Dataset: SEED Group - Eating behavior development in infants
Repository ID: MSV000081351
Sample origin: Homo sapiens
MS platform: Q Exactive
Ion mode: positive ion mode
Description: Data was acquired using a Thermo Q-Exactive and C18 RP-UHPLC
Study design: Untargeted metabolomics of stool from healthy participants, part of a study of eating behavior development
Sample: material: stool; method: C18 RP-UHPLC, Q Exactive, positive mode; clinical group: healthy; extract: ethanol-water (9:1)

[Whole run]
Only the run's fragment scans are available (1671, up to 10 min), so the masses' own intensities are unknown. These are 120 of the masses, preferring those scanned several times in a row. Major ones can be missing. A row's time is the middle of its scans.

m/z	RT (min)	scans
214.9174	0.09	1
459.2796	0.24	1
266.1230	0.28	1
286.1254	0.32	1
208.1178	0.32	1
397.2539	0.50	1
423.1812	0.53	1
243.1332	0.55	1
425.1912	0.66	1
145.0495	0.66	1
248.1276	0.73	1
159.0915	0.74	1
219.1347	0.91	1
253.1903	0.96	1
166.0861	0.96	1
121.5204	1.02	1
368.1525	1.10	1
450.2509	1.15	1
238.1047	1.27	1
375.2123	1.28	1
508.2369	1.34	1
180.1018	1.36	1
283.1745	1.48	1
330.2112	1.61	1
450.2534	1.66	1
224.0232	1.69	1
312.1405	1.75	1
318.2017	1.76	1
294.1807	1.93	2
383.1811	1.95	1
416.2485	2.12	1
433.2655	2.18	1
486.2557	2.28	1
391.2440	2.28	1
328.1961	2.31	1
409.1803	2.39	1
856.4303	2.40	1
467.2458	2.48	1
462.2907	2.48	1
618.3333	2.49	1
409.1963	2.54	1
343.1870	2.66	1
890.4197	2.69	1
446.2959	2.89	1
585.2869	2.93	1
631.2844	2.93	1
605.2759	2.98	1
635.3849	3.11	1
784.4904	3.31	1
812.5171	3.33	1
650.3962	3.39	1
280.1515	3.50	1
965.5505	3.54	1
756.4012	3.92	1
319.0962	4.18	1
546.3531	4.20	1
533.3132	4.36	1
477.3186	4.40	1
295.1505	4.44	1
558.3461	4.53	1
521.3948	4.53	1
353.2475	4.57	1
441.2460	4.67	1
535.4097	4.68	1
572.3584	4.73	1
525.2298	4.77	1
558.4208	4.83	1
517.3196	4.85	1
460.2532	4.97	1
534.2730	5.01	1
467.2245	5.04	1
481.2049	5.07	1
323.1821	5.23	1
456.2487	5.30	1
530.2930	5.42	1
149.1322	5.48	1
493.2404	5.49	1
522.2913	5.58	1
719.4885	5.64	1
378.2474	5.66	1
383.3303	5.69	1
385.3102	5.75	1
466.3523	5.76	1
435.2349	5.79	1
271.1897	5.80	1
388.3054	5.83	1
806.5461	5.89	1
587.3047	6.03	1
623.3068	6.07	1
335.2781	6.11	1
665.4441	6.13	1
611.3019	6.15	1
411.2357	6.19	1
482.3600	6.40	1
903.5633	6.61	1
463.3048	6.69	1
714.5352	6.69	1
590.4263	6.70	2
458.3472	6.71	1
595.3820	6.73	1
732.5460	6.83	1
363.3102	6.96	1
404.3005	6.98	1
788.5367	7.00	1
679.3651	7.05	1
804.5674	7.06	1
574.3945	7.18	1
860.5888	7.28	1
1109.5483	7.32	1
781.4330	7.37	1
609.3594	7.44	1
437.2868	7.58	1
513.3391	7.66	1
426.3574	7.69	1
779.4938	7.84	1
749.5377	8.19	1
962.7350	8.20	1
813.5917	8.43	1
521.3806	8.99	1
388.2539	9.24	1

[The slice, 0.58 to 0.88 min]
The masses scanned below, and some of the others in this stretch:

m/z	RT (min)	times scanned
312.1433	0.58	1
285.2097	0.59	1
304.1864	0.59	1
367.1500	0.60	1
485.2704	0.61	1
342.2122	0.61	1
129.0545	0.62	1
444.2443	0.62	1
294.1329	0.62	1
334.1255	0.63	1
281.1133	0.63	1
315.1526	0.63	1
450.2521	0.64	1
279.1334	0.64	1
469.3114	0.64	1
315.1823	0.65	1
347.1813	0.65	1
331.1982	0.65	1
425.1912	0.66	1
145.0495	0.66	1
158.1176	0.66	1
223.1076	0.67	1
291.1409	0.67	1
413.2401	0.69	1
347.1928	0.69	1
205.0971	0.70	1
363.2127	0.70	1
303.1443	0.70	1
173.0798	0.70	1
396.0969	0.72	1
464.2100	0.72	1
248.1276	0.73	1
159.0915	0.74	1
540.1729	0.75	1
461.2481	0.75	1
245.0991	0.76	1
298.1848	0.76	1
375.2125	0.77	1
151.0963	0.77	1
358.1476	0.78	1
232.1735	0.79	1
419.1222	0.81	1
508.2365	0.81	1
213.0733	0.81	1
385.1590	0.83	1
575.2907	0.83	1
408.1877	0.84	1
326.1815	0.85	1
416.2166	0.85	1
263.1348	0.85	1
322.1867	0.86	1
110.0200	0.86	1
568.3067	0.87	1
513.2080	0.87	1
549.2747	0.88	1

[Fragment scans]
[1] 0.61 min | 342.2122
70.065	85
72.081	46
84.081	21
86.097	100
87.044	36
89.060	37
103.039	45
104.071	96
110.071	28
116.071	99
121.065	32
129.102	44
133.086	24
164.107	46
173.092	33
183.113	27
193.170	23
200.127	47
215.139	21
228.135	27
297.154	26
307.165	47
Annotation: Losses from the precursor: C2H7N to 297.154. Ion formula probably C14H32NO8+. A better scan would help confirm this. Estimated probability 0.74.

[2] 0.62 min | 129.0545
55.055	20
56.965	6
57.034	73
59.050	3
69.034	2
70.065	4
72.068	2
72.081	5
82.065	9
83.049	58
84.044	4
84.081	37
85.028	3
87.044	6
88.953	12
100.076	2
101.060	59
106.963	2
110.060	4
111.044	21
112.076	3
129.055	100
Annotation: Losses from the precursor: H2O to 111.044, CO to 101.060, CH2O2 to 83.049, C2H2O3 to 55.055. By mass alone: 111.044 C6H7O2+, 101.060 C5H9O2+, 83.049 C5H7O+, 57.034 C3H5O+, 55.055 C4H7+. No formula scored well. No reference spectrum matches.

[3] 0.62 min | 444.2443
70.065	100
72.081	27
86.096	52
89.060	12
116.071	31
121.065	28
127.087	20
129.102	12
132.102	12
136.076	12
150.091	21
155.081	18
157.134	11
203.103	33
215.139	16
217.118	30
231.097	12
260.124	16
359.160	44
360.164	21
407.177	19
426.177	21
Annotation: Ion C19H34N5O7+, likely [M+H]+ of C19H33N5O7; structure open. A better scan would help confirm this. Estimated probability 0.74.

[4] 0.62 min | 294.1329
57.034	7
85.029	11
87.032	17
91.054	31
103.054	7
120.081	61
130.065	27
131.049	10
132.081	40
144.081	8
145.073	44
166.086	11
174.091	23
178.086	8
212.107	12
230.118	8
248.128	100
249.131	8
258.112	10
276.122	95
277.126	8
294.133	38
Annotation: Ion formula C15H20NO5+; adduct and structure open. Estimated probability 0.99.

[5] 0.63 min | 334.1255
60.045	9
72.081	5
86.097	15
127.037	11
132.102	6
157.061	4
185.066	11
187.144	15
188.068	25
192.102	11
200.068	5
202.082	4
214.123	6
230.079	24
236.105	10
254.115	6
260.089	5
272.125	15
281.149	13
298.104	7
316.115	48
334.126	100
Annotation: Ion C15H21NNaO6+, likely [M+Na]+ of C15H21NO6; structure open. Estimated probability 0.98.

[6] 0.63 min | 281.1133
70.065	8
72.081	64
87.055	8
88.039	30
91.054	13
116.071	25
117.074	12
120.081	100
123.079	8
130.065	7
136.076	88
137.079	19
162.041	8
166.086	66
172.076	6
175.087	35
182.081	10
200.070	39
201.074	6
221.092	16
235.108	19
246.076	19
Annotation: C13H16N2O5, [M+H]+: Asp-Phe or an isomer (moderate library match). C(O)(=NC(Cc1ccccc1)C(=O)O)C(N)CC(=O)O

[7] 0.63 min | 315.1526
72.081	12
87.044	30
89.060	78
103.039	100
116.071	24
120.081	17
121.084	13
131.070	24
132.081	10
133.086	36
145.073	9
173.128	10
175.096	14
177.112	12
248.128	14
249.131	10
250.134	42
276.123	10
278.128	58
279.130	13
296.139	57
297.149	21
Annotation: Ion formula probably C12H24N2NaO6+. This ion alone may not settle the call. Estimated probability 0.76.

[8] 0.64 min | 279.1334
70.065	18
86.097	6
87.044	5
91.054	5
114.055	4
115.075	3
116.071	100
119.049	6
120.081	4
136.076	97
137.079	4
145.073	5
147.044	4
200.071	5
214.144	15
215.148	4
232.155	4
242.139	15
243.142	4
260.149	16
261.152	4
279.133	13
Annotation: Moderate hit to tyrosyl-proline, NC(Cc1ccc(O)cc1)C(=O)N1CCCC1C(=O)O; C14H18N2O4 as [M+H]+. The formula is firmer than the structure.

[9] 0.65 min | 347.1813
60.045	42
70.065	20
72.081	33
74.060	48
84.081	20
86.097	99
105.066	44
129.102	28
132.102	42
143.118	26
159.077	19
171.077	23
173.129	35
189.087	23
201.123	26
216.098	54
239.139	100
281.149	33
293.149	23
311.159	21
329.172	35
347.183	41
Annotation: Ion formula probably C15H27N2O7+. Estimated probability 0.59.

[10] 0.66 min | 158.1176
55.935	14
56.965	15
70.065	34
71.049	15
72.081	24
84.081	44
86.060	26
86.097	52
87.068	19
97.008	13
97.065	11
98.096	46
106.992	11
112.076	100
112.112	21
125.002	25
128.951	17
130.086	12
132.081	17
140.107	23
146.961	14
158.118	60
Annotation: Ion C8H16NO2+, likely [M+H]+ of C8H15NO2; structure open. Estimated probability 0.83.

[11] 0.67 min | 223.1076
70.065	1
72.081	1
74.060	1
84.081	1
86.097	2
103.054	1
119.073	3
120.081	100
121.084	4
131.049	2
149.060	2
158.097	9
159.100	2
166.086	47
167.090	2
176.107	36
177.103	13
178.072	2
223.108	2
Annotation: Level 3: C11H14N2O3 | [M+H]+ | Glycyl-L-phenylalanine or isomer | NCC(=O)NC(Cc1ccccc1)C(=O)O

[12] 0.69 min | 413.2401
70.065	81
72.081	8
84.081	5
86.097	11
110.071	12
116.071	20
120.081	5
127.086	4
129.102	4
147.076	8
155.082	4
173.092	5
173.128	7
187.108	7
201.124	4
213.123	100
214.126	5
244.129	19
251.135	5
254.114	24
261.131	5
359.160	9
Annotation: Ion C19H33N4O6+, likely [M+H]+ of C19H32N4O6; structure open. Estimated probability 0.96.

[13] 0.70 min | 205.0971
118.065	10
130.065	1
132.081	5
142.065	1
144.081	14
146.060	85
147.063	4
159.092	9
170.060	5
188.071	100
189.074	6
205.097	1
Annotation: C11H12N2O2, seen as [M+H]+. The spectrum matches Tryptophan, NC(Cc1c[nH]c2ccccc12)C(=O)O (MSI level 2). The isomer O=C(O)CNCc1c[nH]c2ccccc12 fits about as well.

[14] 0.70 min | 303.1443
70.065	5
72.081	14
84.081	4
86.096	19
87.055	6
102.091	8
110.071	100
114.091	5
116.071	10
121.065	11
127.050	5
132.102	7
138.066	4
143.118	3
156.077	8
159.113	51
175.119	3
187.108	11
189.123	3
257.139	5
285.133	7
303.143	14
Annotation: Ion formula probably C15H19N4O3+. This ion alone may not settle the call. Estimated probability 0.68.

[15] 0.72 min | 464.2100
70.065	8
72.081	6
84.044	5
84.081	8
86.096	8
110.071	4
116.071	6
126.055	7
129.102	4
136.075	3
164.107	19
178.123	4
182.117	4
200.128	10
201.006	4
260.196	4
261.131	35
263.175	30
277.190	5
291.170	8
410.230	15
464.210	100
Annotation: Losses from the precursor: C8H13NO5 to 261.131. By mass alone: 164.107 C10H14NO+, 126.055 C6H8NO2+, 86.096 C5H12N+, 84.081 C5H10N+, 70.065 C4H8N+. No formula scored well. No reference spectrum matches.

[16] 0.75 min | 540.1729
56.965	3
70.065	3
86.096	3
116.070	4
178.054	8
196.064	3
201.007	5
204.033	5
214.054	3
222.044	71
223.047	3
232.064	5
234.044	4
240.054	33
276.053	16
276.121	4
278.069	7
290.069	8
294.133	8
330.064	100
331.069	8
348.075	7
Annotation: Candidate ion formulas, none certain: C21H34NO13S+, score 0.09. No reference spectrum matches.

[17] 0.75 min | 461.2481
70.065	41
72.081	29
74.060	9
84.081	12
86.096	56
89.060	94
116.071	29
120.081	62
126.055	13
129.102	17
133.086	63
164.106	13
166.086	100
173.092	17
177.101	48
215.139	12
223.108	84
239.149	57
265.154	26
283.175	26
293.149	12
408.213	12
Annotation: By mass alone: 120.081 C8H10N+, 89.060 C4H9O2+, 86.096 C5H12N+, 72.081 C4H10N+, 70.065 C4H8N+. Candidate ion formulas, none certain: C21H37N2O9+, score 0.46. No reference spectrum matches.

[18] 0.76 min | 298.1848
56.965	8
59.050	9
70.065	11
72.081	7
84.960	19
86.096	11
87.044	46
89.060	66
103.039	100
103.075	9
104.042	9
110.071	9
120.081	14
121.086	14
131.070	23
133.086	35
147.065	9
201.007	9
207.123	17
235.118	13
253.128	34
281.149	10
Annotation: Ion C12H28NO7+, likely [M+NH4]+ of C12H24O7; structure open. Estimated probability 0.92.
Structure candidates for C12H24O7 [M+NH4]+, most likely first: CCOC(=O)COCCOCCOCCOCCO 48%; other 52%

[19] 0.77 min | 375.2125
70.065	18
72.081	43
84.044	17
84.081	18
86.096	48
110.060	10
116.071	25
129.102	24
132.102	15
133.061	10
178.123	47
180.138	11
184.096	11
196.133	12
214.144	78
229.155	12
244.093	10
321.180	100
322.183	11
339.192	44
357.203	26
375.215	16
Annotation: Ion C17H31N2O7+, likely [M+H]+ of C17H30N2O7; structure open. Estimated probability 0.93.

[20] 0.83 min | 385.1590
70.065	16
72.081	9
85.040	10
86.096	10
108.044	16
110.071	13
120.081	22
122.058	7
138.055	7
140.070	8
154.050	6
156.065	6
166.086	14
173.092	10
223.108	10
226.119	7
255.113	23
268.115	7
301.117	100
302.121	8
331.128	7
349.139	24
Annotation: Ion C17H25N2O8+, likely [M+H]+ of C17H24N2O8; structure open. Estimated probability 0.94. Class: Carboxylic acids and derivatives.

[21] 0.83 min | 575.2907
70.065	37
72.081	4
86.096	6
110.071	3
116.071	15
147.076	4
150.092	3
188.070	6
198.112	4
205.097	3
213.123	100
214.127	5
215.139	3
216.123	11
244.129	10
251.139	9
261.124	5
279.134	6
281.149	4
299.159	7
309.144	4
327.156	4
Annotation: By mass alone: 116.071 C5H10NO2+, 86.096 C5H12N+, 70.065 C4H8N+. No formula scored well. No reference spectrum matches.

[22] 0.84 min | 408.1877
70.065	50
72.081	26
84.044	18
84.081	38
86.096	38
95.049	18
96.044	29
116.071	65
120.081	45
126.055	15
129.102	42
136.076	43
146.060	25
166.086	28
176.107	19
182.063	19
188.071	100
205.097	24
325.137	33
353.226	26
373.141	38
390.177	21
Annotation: Losses from the precursor: H2O to 390.177. By mass alone: 136.076 C8H10NO+, 129.102 C6H13N2O+, 120.081 C8H10N+, 116.071 C5H10NO2+, 70.065 C4H8N+. Candidate ion formulas, none certain: C18H26N5O6+, score 0.58; C21H25F3N3O2+, score 0.29. The first would be C18H25N5O6 as [M+H]+. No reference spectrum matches.

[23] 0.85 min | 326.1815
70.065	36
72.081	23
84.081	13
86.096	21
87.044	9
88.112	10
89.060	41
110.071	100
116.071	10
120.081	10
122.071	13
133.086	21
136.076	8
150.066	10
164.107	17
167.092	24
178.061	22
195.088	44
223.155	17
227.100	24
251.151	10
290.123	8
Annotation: Ion C14H24N5O4+, likely [M+H]+ of C14H23N5O4; structure open. Estimated probability 0.97. Class: Polypeptides.

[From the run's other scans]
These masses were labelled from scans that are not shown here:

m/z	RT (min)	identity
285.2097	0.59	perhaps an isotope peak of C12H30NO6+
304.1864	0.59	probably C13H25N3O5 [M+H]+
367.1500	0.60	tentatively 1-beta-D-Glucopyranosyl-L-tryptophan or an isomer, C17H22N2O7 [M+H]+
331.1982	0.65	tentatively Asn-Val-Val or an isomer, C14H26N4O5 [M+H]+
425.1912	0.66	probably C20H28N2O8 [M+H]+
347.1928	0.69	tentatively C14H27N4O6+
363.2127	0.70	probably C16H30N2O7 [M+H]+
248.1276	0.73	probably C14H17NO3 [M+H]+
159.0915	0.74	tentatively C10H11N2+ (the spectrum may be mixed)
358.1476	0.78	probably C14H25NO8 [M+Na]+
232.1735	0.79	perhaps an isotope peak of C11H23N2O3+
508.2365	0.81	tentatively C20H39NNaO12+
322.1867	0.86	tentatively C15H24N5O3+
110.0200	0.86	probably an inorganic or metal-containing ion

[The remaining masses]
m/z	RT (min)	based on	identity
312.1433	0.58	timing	probably [M+H]+ of the molecule that gives 334.1255 (C15H21NO6)
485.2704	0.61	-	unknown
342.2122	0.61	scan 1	tentatively C14H32NO8+
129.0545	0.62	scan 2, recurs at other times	unknown (perhaps background, or a peak's tail)
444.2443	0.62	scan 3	probably C19H33N5O7 [M+H]+
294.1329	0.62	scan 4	C15H20NO5+
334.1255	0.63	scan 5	probably C15H21NO6 [M+Na]+
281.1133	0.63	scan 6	tentatively Asp-Phe or an isomer, C13H16N2O5 [M+H]+
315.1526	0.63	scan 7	tentatively C12H24N2NaO6+
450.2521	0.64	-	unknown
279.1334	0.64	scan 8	tentatively tyrosyl-proline or an isomer, C14H18N2O4 [M+H]+
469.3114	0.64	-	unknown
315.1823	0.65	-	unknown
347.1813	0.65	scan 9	tentatively C15H27N2O7+
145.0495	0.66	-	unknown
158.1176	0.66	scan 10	probably C8H15NO2 [M+H]+
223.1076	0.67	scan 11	tentatively Glycyl-L-phenylalanine or an isomer, C11H14N2O3 [M+H]+
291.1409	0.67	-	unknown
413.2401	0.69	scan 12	probably C19H32N4O6 [M+H]+
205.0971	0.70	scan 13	putatively Tryptophan or an isomer, C11H12N2O2 [M+H]+
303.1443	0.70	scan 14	tentatively C15H19N4O3+
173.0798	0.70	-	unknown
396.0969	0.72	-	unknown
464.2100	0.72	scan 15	unknown
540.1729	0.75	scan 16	unknown
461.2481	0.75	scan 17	unknown
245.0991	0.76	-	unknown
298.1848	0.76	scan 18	probably C12H24O7 [M+NH4]+
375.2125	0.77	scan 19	probably C17H30N2O7 [M+H]+
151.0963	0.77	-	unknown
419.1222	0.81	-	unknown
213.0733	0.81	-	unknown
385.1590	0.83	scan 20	probably C17H24N2O8 [M+H]+
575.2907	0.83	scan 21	unknown
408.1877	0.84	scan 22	unknown
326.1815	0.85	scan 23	probably C14H23N5O4 [M+H]+
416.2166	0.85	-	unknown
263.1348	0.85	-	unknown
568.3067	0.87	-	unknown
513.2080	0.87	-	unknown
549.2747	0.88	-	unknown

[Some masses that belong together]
- At 0.63 min, 2 masses probably come from one molecule, C15H21NO6: 334.1255 [M+Na]+ and 312.1433 [M+H]+.